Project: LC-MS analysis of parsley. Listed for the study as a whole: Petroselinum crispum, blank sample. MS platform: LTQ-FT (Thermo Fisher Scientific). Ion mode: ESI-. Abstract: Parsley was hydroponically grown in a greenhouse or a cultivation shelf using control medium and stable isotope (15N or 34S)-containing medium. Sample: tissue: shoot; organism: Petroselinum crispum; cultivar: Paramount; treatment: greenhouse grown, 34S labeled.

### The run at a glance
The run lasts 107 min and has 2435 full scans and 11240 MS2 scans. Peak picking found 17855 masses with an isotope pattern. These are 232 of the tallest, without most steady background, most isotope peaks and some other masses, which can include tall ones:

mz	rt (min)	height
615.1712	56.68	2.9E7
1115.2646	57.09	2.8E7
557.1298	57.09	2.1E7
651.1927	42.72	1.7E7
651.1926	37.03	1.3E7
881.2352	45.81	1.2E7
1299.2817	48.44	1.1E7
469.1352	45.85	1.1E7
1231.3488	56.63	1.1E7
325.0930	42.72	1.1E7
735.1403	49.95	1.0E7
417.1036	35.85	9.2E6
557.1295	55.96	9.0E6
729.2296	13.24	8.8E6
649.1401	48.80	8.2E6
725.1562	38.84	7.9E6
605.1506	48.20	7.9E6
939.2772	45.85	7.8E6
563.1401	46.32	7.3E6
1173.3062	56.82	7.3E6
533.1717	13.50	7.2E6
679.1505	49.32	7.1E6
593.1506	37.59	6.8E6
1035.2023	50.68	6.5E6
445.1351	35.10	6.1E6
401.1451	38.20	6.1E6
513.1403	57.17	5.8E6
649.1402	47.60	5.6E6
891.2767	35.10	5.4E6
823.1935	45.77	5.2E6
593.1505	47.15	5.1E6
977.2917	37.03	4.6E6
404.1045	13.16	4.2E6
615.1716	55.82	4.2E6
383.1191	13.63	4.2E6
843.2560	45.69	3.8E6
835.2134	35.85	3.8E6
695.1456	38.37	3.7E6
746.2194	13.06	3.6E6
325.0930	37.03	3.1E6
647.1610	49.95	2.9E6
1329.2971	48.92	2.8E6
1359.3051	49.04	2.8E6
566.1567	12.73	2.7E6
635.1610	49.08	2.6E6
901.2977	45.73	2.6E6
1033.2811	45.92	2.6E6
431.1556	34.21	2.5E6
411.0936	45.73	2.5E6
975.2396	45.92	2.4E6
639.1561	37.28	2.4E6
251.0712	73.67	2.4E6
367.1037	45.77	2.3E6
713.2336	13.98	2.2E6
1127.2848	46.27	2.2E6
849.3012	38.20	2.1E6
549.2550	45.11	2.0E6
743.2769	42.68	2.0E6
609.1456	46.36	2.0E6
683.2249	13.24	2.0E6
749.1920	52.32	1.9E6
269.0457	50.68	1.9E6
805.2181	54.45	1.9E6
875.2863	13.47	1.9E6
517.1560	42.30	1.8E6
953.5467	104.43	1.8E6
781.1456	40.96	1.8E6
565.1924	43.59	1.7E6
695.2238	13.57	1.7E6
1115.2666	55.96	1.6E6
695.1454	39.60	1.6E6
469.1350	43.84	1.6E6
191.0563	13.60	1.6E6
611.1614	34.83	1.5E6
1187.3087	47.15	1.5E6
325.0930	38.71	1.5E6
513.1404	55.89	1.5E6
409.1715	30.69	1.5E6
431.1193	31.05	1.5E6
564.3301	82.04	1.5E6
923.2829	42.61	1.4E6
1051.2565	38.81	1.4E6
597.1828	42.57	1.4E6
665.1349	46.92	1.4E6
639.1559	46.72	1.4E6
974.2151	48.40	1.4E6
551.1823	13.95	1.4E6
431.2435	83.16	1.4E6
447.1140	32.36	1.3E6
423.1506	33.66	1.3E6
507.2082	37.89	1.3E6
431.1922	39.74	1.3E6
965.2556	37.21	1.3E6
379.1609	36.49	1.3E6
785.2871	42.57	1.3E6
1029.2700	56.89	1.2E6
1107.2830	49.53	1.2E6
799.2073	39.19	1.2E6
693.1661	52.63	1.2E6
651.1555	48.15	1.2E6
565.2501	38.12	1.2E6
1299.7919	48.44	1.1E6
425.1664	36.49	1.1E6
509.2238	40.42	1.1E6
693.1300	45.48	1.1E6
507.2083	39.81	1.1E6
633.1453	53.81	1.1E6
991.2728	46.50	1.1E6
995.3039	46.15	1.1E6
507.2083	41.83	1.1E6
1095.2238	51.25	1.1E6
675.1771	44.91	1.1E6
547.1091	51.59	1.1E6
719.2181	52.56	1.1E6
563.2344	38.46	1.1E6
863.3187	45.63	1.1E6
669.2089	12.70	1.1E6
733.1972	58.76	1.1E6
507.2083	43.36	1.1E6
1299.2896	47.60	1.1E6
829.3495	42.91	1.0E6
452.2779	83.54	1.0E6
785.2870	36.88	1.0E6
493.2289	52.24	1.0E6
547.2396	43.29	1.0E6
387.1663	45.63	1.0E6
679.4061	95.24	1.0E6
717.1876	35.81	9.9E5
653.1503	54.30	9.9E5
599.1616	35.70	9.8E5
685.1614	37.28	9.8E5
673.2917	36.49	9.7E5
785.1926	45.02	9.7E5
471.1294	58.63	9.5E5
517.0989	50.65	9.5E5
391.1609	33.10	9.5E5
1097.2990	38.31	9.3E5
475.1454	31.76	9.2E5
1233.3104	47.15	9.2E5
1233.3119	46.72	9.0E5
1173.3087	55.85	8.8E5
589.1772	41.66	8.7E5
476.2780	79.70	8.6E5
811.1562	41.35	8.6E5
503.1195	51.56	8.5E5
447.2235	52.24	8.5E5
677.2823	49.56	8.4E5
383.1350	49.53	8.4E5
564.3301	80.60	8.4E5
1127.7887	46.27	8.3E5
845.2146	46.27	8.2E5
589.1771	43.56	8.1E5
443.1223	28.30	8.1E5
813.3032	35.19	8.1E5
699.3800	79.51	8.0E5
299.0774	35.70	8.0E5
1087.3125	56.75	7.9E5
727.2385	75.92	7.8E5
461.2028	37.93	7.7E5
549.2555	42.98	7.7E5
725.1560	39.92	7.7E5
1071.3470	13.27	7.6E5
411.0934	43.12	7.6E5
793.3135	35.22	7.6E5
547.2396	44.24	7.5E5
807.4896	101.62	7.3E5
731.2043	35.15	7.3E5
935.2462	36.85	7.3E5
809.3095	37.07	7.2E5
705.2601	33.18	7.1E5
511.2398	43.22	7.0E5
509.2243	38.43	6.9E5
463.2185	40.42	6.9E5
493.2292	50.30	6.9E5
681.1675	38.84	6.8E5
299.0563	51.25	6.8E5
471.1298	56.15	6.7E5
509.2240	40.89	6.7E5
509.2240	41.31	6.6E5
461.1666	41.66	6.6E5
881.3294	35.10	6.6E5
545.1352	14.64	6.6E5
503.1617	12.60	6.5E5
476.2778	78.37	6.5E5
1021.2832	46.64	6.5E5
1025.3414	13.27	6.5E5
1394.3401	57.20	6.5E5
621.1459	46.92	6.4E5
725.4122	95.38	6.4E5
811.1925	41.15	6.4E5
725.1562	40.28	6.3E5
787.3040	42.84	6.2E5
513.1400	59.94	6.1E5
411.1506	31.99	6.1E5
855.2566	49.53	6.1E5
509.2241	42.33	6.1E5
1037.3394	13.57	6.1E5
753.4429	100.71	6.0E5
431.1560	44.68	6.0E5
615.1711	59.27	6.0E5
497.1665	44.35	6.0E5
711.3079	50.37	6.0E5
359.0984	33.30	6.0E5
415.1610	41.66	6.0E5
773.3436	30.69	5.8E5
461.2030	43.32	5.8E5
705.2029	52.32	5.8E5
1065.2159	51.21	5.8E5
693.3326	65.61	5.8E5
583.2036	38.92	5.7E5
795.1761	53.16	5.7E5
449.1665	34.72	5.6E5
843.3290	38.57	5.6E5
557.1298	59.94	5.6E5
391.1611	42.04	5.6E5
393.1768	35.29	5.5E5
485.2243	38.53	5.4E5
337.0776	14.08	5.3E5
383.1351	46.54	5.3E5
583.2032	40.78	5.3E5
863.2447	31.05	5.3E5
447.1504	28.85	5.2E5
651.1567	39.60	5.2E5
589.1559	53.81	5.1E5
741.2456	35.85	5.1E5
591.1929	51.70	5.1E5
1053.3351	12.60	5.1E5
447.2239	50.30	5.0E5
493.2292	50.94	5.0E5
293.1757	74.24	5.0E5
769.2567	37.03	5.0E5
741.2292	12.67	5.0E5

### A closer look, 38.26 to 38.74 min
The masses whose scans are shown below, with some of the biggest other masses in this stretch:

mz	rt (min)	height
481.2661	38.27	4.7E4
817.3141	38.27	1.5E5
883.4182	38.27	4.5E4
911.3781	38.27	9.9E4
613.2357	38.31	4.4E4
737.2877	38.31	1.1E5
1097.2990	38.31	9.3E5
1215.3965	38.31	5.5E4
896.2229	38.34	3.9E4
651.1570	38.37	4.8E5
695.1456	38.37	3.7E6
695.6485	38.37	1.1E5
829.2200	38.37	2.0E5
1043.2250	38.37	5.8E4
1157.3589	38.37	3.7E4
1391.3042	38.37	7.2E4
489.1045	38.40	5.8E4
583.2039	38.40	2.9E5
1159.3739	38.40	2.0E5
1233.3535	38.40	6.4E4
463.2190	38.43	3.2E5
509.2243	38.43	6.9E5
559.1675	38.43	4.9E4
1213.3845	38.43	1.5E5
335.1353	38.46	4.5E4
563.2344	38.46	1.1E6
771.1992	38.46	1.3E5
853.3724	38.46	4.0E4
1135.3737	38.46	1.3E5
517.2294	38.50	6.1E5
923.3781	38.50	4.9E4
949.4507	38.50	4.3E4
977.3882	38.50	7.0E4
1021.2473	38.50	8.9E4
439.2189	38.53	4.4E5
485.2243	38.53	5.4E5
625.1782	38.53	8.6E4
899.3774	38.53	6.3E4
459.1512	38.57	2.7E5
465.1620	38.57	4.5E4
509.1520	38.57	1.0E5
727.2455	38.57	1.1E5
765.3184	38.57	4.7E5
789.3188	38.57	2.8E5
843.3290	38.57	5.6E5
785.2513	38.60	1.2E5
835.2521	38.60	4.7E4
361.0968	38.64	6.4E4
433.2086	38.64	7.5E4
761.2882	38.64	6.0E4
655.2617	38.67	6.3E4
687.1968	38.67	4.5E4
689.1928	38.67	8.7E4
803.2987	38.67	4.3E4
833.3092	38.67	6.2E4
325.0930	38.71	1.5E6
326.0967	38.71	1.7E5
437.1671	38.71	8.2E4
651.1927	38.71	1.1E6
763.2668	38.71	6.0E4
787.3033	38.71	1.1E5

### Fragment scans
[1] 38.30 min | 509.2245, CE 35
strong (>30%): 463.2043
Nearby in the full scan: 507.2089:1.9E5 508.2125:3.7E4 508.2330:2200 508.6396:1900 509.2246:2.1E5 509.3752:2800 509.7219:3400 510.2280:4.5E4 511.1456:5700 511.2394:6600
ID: Tentative composition C22H37O13-. This ion alone may not settle the call. Much of the strong signal is not assigned to this ion.

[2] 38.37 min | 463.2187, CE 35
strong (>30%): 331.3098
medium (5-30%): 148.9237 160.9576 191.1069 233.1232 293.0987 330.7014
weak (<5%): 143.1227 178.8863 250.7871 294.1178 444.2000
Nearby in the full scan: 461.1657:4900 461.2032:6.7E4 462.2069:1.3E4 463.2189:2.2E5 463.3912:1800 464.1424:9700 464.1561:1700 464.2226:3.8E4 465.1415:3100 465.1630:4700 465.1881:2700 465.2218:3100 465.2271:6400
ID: Tentative composition C21H35O11-. This scan alone may not settle the call. Much of the strong signal is not assigned to this ion.

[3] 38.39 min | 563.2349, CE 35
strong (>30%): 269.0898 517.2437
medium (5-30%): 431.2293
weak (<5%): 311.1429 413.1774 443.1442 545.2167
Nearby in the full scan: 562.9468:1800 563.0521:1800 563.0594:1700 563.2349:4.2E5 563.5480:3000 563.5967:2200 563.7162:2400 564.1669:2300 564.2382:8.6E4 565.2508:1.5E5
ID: Tentative composition C25H39O14-. This scan alone may not settle the call.

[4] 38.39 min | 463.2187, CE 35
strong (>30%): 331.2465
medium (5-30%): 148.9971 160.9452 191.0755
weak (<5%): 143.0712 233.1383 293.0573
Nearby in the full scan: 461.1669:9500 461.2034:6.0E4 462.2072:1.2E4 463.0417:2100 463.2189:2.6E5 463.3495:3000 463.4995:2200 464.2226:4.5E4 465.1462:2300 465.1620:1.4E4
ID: Tentative composition C21H35O11-. This scan alone may not settle the call.

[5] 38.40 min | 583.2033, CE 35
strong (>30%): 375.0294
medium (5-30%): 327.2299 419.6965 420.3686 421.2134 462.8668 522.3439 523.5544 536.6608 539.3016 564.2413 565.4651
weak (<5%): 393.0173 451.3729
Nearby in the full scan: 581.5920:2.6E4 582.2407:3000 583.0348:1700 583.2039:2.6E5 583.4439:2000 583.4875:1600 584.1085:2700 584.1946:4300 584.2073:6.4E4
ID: Tentative composition C27H35O14-. This scan alone may not settle the call. Much of the strong signal is not assigned to this ion.

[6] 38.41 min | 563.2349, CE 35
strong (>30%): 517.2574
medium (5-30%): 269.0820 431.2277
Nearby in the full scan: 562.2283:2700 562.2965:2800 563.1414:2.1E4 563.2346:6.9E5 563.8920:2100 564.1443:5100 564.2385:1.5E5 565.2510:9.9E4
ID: Tentative composition C25H39O14-. This scan alone may not settle the call. Much of the strong signal is not assigned to this ion.

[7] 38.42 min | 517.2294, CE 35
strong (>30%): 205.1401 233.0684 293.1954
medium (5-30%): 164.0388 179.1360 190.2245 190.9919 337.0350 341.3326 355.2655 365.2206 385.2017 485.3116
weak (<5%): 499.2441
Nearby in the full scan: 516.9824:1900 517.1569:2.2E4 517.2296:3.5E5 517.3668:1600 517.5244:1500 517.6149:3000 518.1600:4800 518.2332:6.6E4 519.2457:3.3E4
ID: Tentative composition C24H37O12-. This ion alone may not settle the call.

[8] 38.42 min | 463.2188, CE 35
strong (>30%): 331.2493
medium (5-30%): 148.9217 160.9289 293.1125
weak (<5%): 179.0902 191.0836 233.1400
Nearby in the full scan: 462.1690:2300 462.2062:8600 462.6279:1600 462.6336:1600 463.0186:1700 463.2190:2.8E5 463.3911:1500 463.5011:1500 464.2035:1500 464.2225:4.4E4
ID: Tentative composition C21H35O11-. This scan alone may not settle the call. (p = 0.74).
Annotated peaks:
  331.2493 = C18H35O5- loss of C3O6
  233.1400 = C11H21O5-

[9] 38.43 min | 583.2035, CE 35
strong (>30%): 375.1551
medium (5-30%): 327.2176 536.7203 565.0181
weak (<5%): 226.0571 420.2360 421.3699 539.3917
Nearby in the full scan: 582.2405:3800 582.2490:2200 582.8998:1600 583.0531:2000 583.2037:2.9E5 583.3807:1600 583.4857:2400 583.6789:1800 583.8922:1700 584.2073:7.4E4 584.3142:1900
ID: Tentative composition C27H35O14-. This scan alone may not settle the call. Much of the strong signal is not assigned to this ion.

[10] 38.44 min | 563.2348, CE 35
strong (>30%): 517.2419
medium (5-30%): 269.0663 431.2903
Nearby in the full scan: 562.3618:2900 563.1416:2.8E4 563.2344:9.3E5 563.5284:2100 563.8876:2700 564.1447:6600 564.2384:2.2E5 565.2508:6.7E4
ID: Tentative composition C25H39O14-. This scan alone may not settle the call. Much of the strong signal is not assigned to this ion.

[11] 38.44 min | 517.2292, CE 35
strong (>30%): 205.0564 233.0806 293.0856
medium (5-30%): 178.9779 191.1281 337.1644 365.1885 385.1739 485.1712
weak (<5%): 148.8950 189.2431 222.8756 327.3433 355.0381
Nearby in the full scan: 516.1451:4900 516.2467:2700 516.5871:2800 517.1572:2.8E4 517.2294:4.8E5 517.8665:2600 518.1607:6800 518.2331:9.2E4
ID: Tentative composition C24H37O12-. This ion alone may not settle the call.

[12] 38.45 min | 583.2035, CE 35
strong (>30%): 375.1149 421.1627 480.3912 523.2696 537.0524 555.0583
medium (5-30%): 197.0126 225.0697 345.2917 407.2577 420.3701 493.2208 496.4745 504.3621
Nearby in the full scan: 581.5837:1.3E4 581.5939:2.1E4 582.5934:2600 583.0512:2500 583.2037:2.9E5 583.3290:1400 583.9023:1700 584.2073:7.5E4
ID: Tentative composition C27H35O14-. Much of the strong signal is not assigned to this ion.

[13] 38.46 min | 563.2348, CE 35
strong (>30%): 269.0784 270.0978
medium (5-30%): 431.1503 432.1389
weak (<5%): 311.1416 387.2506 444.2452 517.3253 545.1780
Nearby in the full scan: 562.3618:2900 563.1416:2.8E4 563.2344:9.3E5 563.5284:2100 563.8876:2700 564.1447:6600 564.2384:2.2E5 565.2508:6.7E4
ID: Tentative composition C25H39O14-. This scan alone may not settle the call. Much of the strong signal is not assigned to this ion.

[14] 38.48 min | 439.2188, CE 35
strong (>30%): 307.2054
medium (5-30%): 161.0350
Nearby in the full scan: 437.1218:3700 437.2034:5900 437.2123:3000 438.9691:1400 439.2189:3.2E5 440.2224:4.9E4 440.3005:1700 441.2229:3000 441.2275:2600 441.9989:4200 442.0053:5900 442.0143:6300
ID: Tentative formulas, best first: C23H36ClN2O2S- 0.10.

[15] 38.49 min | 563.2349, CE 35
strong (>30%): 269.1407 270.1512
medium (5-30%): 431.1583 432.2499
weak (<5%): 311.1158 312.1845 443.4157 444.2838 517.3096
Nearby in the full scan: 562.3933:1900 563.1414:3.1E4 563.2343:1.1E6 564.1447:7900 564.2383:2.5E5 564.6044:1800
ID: Tentative composition C25H39O14-. This scan alone may not settle the call. (p = 0.87).
Annotated peaks:
  269.1407 = C14H21O5-

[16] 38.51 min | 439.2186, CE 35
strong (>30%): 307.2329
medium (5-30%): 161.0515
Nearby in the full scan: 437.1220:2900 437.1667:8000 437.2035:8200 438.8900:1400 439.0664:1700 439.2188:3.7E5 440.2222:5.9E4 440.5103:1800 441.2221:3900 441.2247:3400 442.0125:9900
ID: Tentative formulas, best first: C23H36ClN2O2S- 0.08.

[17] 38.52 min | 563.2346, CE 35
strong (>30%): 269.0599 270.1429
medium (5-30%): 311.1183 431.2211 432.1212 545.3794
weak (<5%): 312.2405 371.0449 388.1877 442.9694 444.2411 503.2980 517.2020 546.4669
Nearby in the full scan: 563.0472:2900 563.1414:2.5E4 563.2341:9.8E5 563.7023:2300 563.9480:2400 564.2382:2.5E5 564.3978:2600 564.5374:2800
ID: Tentative composition C25H39O14-. This scan alone may not settle the call.

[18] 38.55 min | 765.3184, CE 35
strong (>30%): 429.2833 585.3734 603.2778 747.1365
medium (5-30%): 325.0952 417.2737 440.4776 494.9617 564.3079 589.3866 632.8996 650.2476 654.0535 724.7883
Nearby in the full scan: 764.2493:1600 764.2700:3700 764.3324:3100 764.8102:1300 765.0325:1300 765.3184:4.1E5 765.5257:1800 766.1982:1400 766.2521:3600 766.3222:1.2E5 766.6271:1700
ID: Tentative composition C34H53O19-. This scan alone may not settle the call. Much of the strong signal is not assigned to this ion.

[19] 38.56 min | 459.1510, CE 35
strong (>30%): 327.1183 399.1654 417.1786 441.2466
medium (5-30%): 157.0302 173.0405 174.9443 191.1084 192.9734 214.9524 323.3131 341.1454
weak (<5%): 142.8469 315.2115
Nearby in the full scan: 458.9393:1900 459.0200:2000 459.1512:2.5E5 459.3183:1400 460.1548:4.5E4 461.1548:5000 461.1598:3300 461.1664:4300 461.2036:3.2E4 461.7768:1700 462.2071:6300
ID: Tentative composition C20H27O12-. Much of the strong signal is not assigned to this ion.

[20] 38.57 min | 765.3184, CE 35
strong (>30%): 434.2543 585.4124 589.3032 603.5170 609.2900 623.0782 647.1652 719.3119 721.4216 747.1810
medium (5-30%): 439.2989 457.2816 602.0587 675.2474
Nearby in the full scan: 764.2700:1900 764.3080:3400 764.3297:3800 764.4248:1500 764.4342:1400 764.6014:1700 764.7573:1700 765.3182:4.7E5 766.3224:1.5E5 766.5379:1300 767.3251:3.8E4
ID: Tentative composition C34H53O19-. Much of the strong signal is not assigned to this ion.

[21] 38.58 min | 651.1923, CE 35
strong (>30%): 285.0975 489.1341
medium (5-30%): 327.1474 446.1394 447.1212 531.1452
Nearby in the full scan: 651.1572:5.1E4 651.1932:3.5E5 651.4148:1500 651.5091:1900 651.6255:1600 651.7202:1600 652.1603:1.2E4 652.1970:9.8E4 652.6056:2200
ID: Tentative composition C30H35O16-. This scan alone may not settle the call. Much of the strong signal is not assigned to this ion.

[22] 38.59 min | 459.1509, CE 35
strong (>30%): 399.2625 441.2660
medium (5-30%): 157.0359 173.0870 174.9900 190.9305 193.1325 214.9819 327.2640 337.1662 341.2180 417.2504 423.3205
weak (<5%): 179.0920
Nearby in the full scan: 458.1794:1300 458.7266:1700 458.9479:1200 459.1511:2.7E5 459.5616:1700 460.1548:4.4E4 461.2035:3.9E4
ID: Tentative composition C20H27O12-. This scan alone may not settle the call. Much of the strong signal is not assigned to this ion.

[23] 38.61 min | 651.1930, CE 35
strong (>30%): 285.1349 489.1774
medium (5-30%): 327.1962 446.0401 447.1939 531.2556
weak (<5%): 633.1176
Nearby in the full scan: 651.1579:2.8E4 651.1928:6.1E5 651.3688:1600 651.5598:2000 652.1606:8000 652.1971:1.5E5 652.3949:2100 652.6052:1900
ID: Tentative composition C30H35O16-. This scan alone may not settle the call. (p = 0.79).
Annotated peaks:
  489.1774 = C25H29O10- loss of C5H6O6
  327.1962 = C21H27O3-
  285.1349 = C14H21O6-

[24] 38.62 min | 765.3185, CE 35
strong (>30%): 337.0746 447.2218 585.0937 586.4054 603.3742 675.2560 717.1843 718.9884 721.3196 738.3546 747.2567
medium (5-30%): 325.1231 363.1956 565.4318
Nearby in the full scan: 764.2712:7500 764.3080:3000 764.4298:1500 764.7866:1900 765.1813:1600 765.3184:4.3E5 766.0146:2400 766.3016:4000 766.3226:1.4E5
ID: Tentative composition C34H53O19-. This scan alone may not settle the call. Much of the strong signal is not assigned to this ion.

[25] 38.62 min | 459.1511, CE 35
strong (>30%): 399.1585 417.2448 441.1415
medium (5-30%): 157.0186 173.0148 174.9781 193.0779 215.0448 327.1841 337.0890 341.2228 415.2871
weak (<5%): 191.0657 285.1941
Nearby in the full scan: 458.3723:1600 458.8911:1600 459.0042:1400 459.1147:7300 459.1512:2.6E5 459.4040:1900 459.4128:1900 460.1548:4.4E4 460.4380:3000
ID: Tentative composition C20H27O12-. This scan alone may not settle the call. Much of the strong signal is not assigned to this ion.

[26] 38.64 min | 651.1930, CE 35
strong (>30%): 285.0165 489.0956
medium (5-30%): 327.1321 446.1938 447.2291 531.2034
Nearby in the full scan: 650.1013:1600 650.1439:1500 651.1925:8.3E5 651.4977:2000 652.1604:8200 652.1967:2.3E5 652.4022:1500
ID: Tentative composition C30H35O16-. This scan alone may not settle the call. Much of the strong signal is not assigned to this ion.

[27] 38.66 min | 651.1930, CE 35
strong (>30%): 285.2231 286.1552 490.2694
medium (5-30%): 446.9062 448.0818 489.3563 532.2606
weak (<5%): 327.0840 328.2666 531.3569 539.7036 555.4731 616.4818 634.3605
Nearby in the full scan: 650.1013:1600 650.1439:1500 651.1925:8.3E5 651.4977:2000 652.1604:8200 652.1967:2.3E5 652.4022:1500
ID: Tentative composition C30H35O16-. This scan alone may not settle the call. Much of the strong signal is not assigned to this ion.

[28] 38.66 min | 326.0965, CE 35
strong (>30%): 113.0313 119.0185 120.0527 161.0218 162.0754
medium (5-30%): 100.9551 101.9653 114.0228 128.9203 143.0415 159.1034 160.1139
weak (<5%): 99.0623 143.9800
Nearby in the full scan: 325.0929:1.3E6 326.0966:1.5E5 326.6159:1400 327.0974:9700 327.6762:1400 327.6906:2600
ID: Unknown.

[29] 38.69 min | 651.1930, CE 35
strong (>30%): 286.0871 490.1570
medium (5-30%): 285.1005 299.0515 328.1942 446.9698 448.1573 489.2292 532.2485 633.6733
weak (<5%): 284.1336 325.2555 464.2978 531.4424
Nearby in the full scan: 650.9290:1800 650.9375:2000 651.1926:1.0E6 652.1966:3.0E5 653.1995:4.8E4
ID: Tentative composition C30H35O16-. This scan alone may not settle the call.

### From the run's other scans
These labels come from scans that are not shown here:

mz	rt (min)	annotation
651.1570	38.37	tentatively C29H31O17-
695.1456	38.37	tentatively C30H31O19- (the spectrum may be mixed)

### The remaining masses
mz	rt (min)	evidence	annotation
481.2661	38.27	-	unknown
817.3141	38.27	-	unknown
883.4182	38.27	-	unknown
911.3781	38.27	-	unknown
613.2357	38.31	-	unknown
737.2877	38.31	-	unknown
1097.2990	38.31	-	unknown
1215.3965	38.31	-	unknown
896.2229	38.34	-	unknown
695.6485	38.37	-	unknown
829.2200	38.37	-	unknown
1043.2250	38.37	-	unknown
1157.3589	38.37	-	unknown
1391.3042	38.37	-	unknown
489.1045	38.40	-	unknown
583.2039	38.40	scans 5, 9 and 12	tentatively C27H35O14- (the spectrum may be mixed)
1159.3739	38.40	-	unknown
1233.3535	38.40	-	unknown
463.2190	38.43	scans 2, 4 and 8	tentatively C21H35O11- (the spectrum may be mixed)
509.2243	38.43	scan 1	tentatively C22H37O13- (the spectrum may be mixed)
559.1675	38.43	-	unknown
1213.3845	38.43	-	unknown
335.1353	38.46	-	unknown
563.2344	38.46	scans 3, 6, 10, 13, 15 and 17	tentatively C25H39O14-
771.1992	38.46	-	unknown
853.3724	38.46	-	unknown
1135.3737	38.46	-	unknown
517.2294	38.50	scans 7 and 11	tentatively C24H37O12-
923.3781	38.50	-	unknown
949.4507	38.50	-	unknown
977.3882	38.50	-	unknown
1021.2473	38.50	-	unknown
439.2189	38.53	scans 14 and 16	unknown
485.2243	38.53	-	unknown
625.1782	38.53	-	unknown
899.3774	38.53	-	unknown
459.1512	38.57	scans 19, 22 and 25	tentatively C20H27O12- (the spectrum may be mixed)
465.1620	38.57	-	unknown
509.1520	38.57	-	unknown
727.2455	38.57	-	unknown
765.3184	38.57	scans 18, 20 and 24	tentatively C34H53O19- (the spectrum may be mixed)
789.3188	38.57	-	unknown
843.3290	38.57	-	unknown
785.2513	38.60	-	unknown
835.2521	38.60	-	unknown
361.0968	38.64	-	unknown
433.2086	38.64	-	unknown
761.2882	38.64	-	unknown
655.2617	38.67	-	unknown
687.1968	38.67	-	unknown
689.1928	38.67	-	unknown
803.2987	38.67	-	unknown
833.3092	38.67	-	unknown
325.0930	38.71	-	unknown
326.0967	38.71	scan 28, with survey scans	probably an isotope peak of 325.0930
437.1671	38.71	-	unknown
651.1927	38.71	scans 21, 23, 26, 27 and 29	tentatively C30H35O16- (the spectrum may be mixed)
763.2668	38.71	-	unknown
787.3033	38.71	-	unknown